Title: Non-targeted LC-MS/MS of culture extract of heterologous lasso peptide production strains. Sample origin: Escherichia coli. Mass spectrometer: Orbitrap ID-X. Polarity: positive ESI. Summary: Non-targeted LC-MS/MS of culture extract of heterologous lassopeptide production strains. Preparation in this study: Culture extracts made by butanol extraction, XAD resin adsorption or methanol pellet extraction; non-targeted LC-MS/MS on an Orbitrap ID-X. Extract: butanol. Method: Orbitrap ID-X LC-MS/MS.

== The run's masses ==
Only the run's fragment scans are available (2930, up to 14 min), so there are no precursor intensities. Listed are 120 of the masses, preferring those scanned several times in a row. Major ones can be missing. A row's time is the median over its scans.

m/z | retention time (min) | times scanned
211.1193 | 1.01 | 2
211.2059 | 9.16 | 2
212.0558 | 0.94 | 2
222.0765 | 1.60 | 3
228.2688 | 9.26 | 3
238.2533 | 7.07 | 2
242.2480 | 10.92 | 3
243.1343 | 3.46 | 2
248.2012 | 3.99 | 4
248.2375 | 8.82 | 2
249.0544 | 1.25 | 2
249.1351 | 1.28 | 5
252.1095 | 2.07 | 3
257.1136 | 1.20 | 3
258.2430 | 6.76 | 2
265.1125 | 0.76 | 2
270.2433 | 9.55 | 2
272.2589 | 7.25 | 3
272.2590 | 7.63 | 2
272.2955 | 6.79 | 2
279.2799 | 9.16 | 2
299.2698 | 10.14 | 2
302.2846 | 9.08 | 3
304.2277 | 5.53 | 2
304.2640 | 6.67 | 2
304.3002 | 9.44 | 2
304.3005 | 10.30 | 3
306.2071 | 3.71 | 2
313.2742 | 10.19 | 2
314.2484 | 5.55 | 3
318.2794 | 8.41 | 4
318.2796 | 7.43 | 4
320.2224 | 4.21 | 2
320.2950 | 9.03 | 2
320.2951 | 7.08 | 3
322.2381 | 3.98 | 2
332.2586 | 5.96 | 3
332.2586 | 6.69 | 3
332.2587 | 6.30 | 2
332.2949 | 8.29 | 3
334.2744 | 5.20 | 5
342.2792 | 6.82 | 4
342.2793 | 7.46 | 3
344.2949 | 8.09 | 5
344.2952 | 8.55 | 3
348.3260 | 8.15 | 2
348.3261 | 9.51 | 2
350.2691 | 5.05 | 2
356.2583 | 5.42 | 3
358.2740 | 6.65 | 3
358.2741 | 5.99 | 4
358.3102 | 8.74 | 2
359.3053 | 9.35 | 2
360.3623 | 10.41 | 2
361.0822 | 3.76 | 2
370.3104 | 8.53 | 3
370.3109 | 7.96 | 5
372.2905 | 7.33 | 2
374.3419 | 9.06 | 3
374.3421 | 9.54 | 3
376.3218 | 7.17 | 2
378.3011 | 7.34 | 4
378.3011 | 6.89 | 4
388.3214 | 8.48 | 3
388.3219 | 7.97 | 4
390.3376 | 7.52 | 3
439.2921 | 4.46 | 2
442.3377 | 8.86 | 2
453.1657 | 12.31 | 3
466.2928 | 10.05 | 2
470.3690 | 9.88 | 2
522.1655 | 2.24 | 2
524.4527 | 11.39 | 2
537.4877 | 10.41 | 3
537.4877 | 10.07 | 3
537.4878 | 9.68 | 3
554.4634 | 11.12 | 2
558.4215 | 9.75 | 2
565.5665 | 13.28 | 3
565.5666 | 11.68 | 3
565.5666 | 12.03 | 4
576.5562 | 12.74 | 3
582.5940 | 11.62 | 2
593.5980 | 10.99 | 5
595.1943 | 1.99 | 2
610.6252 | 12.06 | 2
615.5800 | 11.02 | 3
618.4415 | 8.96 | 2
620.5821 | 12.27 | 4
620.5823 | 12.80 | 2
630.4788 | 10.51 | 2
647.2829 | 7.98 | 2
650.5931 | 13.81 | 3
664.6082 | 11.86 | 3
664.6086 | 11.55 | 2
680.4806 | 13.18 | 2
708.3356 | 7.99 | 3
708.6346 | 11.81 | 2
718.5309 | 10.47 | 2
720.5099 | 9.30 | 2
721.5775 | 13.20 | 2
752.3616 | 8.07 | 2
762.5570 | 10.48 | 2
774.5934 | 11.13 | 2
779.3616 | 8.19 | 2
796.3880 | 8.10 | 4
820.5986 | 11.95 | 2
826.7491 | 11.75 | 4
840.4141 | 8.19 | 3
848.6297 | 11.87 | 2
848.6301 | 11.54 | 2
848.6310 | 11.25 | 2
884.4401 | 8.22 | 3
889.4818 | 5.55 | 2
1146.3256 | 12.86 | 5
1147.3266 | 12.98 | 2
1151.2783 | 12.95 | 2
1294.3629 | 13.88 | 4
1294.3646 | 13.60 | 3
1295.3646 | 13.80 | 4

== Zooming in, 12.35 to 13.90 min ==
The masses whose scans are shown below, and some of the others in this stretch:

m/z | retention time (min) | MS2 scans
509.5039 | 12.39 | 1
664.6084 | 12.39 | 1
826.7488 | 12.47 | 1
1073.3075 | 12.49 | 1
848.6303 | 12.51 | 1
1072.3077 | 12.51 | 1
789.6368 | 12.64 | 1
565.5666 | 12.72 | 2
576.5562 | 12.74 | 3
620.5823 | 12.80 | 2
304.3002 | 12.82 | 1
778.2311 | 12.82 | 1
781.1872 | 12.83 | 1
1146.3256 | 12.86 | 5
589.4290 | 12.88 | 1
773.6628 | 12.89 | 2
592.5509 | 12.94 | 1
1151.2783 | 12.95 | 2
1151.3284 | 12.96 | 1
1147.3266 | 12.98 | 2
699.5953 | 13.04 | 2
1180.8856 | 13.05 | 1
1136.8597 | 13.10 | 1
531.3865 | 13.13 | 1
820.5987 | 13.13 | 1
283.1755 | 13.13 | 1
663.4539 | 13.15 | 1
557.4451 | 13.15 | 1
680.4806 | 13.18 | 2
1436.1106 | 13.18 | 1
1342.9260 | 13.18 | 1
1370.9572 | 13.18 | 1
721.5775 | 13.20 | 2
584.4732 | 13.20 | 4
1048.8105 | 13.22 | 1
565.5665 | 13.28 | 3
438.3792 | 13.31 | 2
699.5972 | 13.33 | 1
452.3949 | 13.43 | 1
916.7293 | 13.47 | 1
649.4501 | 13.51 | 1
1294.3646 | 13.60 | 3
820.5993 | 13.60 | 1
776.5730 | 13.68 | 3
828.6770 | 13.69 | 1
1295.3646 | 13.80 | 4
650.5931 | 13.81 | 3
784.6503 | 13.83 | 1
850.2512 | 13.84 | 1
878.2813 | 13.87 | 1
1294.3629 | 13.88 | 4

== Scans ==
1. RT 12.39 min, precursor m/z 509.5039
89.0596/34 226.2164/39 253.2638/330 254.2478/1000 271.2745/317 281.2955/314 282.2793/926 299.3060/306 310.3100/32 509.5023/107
Likely formula C32H64N2O2 ([M+H]+, ion C32H65N2O2+). Estimated probability 0.93. Class: Fatty Acyls.
Peak assignments:
509.5023 C32H65N2O2+ precursor
299.3060 C18H39N2O+
282.2793 C18H36NO+
281.2955 C18H37N2+
271.2745 C16H35N2O+
254.2478 C16H32NO+
253.2638 C16H33N2+
Chance of each structure for C32H64N2O2 [M+H]+:
N-[2-(tetradecanoylamino)ethyl]hexadecanamide, CCCCCCCCCCCCCCCC(=O)NCCNC(=O)CCCCCCCCCCCCC 0.50
none of these 0.50

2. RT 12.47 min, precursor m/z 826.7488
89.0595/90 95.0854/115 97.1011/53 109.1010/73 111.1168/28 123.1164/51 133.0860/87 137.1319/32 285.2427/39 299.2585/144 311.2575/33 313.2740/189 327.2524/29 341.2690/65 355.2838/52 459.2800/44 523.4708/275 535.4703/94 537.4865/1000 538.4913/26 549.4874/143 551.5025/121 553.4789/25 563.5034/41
Tentative composition C50H100NO7+.
Peak assignments:
551.5025 C35H67O4+
537.4865 C34H65O4+
523.4708 C33H63O4+
355.2838 C21H39O4+
341.2690 C20H37O4+
313.2740 C19H37O3+
299.2585 C18H35O3+
123.1164 C9H15+
109.1010 C8H13+
97.1011 C7H13+
95.0854 C7H11+

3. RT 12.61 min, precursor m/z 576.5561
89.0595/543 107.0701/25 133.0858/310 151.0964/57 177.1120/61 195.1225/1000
Likely formula C34H70O5 ([M+NH4]+, ion C34H74NO5+). Estimated probability 0.87.
Peak assignments:
195.1225 C8H19O5+
151.0964 C6H15O4+
Chance of each structure for C34H70O5 [M+NH4]+:
CCCCCCCCCCCCCCCCCCCCCCCCCCOCCOCCOCCOCCO (in silico) 0.17
CCCCCCCCCCCCCOCCOCCOCCOCCOCCCCCCCCCCCCC 0.07
none of these 0.76

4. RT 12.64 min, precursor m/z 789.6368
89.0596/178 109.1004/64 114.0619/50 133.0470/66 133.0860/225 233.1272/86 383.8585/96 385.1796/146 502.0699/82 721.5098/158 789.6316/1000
Composition C47H90KO6+; not identified further. This ion alone may not settle the call.

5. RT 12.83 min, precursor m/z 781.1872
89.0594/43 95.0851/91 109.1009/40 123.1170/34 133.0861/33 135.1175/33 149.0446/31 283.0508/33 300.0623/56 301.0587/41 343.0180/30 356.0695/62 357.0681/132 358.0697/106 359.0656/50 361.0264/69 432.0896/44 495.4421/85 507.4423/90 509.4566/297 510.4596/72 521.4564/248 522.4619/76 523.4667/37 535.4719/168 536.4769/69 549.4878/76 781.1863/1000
Fragments with one fitting formula: 149.0446 C5H9O5+, 133.0861 C6H13O3+, 123.1170 C9H15+, 109.1009 C8H13+, 95.0851 C7H11+, 89.0594 C4H9O2+.

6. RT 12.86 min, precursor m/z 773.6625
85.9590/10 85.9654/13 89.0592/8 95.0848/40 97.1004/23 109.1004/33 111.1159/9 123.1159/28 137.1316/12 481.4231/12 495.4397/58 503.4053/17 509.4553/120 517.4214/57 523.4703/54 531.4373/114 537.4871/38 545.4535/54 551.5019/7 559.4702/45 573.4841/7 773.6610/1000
Tentative composition C47H90NaO6+.
Peak assignments:
773.6610 C47H90NaO6+ precursor
573.4841 C35H66NaO4+
559.4702 C34H64NaO4+
545.4535 C33H62NaO4+
537.4871 C34H65O4+
531.4373 C32H60NaO4+
517.4214 C31H58NaO4+
509.4553 C32H61O4+
503.4053 C30H56NaO4+
495.4397 C31H59O4+
481.4231 C28H58NaO4+
137.1316 C10H17+
123.1159 C9H15+
111.1159 C8H15+
109.1004 C8H13+
97.1004 C7H13+
95.0848 C7H11+

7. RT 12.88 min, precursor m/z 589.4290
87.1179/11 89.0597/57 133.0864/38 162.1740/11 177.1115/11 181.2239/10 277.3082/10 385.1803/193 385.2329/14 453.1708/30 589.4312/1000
Composition C30H62NaO9+; not identified further. This ion alone may not settle the call.

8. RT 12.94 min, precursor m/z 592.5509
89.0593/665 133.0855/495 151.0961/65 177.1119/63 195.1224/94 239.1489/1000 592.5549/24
Likely formula C34H70O6 ([M+NH4]+, ion C34H74NO6+). Estimated probability 0.75.
Peak assignments:
592.5549 C34H74NO6+ precursor
239.1489 C10H23O6+
195.1224 C8H19O5+
151.0961 C6H15O4+
Chance of each structure for C34H70O6 [M+NH4]+:
CCCCCCCCCCCCCCCCCCCCCCCCOCCOCCOCCOCCOCCO (in silico) 0.12
CCCCCCCCCCCCOCCOCCOCCOCCOCCOCCCCCCCCCCCC 0.12
none of these 0.76

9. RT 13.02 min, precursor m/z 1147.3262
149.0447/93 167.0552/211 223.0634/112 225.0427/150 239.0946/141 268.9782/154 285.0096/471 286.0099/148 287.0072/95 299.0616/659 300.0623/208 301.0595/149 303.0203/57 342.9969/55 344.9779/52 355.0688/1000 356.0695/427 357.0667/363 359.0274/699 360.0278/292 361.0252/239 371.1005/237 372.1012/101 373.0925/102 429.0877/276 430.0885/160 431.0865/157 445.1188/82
Likely siloxane background ion. Estimated probability 0.95.

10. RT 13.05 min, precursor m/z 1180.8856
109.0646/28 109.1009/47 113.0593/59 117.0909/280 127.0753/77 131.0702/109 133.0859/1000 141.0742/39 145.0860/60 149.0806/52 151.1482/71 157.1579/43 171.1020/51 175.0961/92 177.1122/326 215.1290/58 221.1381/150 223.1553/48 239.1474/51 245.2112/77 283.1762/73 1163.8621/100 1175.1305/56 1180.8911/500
Fragments with one fitting formula: 151.1482 C11H19+, 149.0806 C6H13O4+, 145.0860 C7H13O3+, 133.0859 C6H13O3+, 131.0702 C6H11O3+, 127.0753 C7H11O2+, 117.0909 C6H13O2+, 113.0593 C6H9O2+. Often a marker: 133.0859 (polyethylene glycol unit); isomers are possible.

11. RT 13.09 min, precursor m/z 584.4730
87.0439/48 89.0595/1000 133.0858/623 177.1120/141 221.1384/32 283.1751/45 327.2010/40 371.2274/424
[M+NH4]+ of C30H62O9; a weak lead is CCCCCCCCCCCCCCOCCOCCOCCOCCOCCOCCOCCOCCO or something close to it. Estimated probability 0.60. Class: Organooxygen compounds.
Peak assignments:
371.2274 C16H35O9+
327.2010 C14H31O8+
283.1751 C12H27O7+
177.1120 C8H17O4+
133.0858 C6H13O3+
89.0595 C4H9O2+
87.0439 C4H7O2+

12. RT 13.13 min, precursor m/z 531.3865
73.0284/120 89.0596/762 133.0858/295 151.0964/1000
Likely formula C27H56O8 ([M+Na]+, ion C27H56NaO8+). Estimated probability 0.90. Class: Organooxygen compounds. This ion alone may not settle the call.
Peak assignments:
151.0964 C6H15O4+
73.0284 C3H5O2+

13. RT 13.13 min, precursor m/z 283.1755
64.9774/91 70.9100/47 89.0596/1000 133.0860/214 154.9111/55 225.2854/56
Composition C12H27O7+; not identified further. Estimated probability 1.00. Class: Organooxygen compounds. May be an in-source fragment.
Peak assignments:
133.0860 C6H13O3+
89.0596 C4H9O2+

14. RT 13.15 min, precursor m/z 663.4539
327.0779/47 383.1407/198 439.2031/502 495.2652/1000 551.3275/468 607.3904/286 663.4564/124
[M+H]+, C42H63O4P, CC(C)(C)c1ccc(OP(=O)(Oc2ccc(C(C)(C)C)cc2C(C)(C)C)Oc2ccc(C(C)(C)C)cc2C(C)(C)C)c(C(C)(C)C)c1, Tris(2,4-di-tert-butylphenyl)phosphate [level 2]. Compound class: Organic acids and derivatives / Organic phosphoric acids and derivatives.
Peak assignments:
663.4564 C42H64O4P+ precursor
607.3904 C38H56O4P+ loss of C4H8
551.3275 C34H48O4P+
495.2652 C30H40O4P+
439.2031 C26H32O4P+
383.1407 C22H24O4P+

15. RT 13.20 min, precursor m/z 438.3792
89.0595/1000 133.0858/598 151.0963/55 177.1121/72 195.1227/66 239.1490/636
Likely formula C23H48O6 ([M+NH4]+, ion C23H52NO6+). Estimated probability 0.90. Class: Organooxygen compounds.
Peak assignments:
239.1490 C10H23O6+
195.1227 C8H19O5+
151.0963 C6H15O4+
Chance of each structure for C23H48O6 [M+NH4]+:
2-[2-[2-[2-(2-tridecoxyethoxy)ethoxy]ethoxy]ethoxy]ethanol, CCCCCCCCCCCCCOCCOCCOCCOCCOCCO 0.13
CCCCCCCCCCCC(C)OCCOCCOCCOCCOCCO (in silico) 0.08
CCCCCCCC(CCCCC)OCCOCCOCCOCCOCCO 0.03
none of these 0.76

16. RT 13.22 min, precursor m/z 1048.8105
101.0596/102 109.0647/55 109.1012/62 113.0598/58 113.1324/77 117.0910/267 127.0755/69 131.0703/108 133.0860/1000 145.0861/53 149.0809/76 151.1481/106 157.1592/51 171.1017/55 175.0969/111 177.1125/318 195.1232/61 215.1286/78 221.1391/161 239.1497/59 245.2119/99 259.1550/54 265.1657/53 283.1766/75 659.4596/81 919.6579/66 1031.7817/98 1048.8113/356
Fragments with one fitting formula: 171.1017 C9H15O3+, 151.1481 C11H19+, 149.0809 C6H13O4+, 145.0861 C7H13O3+, 133.0860 C6H13O3+, 131.0703 C6H11O3+, 127.0755 C7H11O2+, 117.0910 C6H13O2+, 113.1324 C8H17+, 113.0598 C6H9O2+, 109.1012 C8H13+, 109.0647 C7H9O+, 101.0596 C5H9O2+. Often a marker: 133.0860 (polyethylene glycol unit); isomers are possible.

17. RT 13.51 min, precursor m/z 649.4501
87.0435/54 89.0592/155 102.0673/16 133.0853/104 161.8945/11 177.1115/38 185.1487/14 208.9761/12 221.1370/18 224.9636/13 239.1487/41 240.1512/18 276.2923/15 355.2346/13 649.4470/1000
Likely formula C32H66O11 ([M+Na]+, ion C32H66NaO11+). Estimated probability 0.84. Class: Organooxygen compounds. This ion alone may not settle the call.
Peak assignments:
649.4470 C32H66NaO11+ precursor
239.1487 C10H23O6+
177.1115 C8H17O4+
133.0853 C6H13O3+
89.0592 C4H9O2+
87.0435 C4H7O2+

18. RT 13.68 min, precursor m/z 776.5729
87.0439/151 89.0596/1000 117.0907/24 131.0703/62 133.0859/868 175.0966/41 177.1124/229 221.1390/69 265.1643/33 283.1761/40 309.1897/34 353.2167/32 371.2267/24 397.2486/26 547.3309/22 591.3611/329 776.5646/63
Tentative composition C38H82NO14+. Estimated probability 0.50. Class: Organooxygen compounds.
Peak assignments:
776.5646 C38H82NO14+ precursor
221.1390 C10H21O5+
177.1124 C8H17O4+
175.0966 C8H15O4+
133.0859 C6H13O3+
131.0703 C6H11O3+
89.0596 C4H9O2+
87.0439 C4H7O2+
Chance of each structure for C38H78O14 [M+NH4]+:
CCCCCCCCCCCCOCCOCCOCCOCCOCCOCCOCCOCCOCCOCCOCCOCCOCCO 0.42
none of these 0.58

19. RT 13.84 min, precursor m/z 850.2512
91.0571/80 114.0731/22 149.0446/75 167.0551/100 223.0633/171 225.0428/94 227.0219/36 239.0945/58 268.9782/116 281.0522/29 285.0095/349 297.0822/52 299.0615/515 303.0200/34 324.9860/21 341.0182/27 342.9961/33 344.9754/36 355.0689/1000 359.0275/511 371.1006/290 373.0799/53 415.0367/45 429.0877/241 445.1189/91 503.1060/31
Likely siloxane background ion. Estimated probability 0.95.

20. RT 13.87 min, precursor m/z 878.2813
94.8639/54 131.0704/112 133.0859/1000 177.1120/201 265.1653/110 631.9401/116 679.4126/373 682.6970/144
Fragments with one fitting formula: 133.0859 C6H13O3+, 131.0704 C6H11O3+. Often a marker: 133.0859 (polyethylene glycol unit); isomers are possible.

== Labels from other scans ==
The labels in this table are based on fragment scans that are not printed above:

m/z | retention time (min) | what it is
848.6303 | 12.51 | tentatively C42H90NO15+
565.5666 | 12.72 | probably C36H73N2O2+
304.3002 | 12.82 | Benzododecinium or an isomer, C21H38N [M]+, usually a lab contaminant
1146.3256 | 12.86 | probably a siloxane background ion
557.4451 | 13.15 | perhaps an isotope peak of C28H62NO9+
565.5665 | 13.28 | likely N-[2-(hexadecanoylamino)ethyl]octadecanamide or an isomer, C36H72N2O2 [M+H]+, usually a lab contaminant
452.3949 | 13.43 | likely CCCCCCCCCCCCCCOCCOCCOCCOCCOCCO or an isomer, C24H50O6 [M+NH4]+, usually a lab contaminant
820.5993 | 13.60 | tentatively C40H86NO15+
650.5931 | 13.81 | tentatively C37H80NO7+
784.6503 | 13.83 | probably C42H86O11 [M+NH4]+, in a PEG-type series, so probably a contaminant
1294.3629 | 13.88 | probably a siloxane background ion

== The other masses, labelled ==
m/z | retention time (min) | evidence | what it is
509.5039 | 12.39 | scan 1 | probably C32H64N2O2 [M+H]+
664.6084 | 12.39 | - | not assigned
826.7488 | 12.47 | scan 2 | tentatively C50H100NO7+
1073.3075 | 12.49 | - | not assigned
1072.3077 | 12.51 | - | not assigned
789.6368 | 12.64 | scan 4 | probably C47H90KO6+
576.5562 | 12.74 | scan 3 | probably C34H70O5 [M+NH4]+
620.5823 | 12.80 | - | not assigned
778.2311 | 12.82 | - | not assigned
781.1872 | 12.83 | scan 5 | not assigned
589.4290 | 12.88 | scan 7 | probably C30H62NaO9+
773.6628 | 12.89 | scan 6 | tentatively C47H90NaO6+
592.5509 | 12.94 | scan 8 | probably C34H70O6 [M+NH4]+
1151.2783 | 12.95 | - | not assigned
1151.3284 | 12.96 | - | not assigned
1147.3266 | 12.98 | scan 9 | probably a siloxane background ion
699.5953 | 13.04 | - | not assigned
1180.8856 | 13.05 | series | probably an ethoxylated polymer, one of a series 44.026 Da apart in neutral mass
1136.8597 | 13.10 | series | probably an ethoxylated polymer, one of a series 44.026 Da apart in neutral mass
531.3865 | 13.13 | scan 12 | probably C27H56O8 [M+Na]+
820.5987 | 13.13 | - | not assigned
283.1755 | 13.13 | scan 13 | C12H27O7+
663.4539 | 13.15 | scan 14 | putatively Tris(2,4-di-tert-butylphenyl)phosphate, C42H63O4P [M+H]+, usually a lab contaminant
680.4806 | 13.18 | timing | probably [M+NH4]+ of the molecule that gives 663.4539 (putatively Tris(2,4-di-tert-butylphenyl)phosphate), usually a lab contaminant
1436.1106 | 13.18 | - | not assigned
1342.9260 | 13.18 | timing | probably [2M+NH4]+ of the molecule that gives 663.4539 (putatively Tris(2,4-di-tert-butylphenyl)phosphate), usually a lab contaminant
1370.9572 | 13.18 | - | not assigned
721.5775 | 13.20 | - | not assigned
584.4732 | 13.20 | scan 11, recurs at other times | tentatively CCCCCCCCCCCCCCOCCOCCOCCOCCOCCOCCOCCOCCO or an isomer, C30H62O9 [M+NH4]+, usually a lab contaminant (perhaps background, or a peak's tail)
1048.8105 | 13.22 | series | probably an ethoxylated polymer, one of a series 44.026 Da apart in neutral mass
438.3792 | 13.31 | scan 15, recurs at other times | probably C23H48O6 [M+NH4]+ (perhaps background, or a peak's tail)
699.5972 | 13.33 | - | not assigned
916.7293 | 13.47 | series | probably an ethoxylated polymer, one of a series 44.026 Da apart in neutral mass
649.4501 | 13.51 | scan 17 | probably C32H66O11 [M+Na]+
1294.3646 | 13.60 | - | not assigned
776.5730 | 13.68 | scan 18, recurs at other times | tentatively C38H82NO14+ (perhaps background, or a peak's tail)
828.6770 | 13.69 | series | probably an ethoxylated polymer, one of a series 44.026 Da apart in neutral mass
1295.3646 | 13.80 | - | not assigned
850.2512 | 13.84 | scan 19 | probably a siloxane background ion
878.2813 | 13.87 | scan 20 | not assigned

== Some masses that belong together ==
- At 13.15 min, 3 masses probably come from one molecule, putatively Tris(2,4-di-tert-butylphenyl)phosphate (C42H63O4P), usually a lab contaminant: 663.4539 [M+H]+, 680.4806 [M+NH4]+ and 1342.9260 [2M+NH4]+.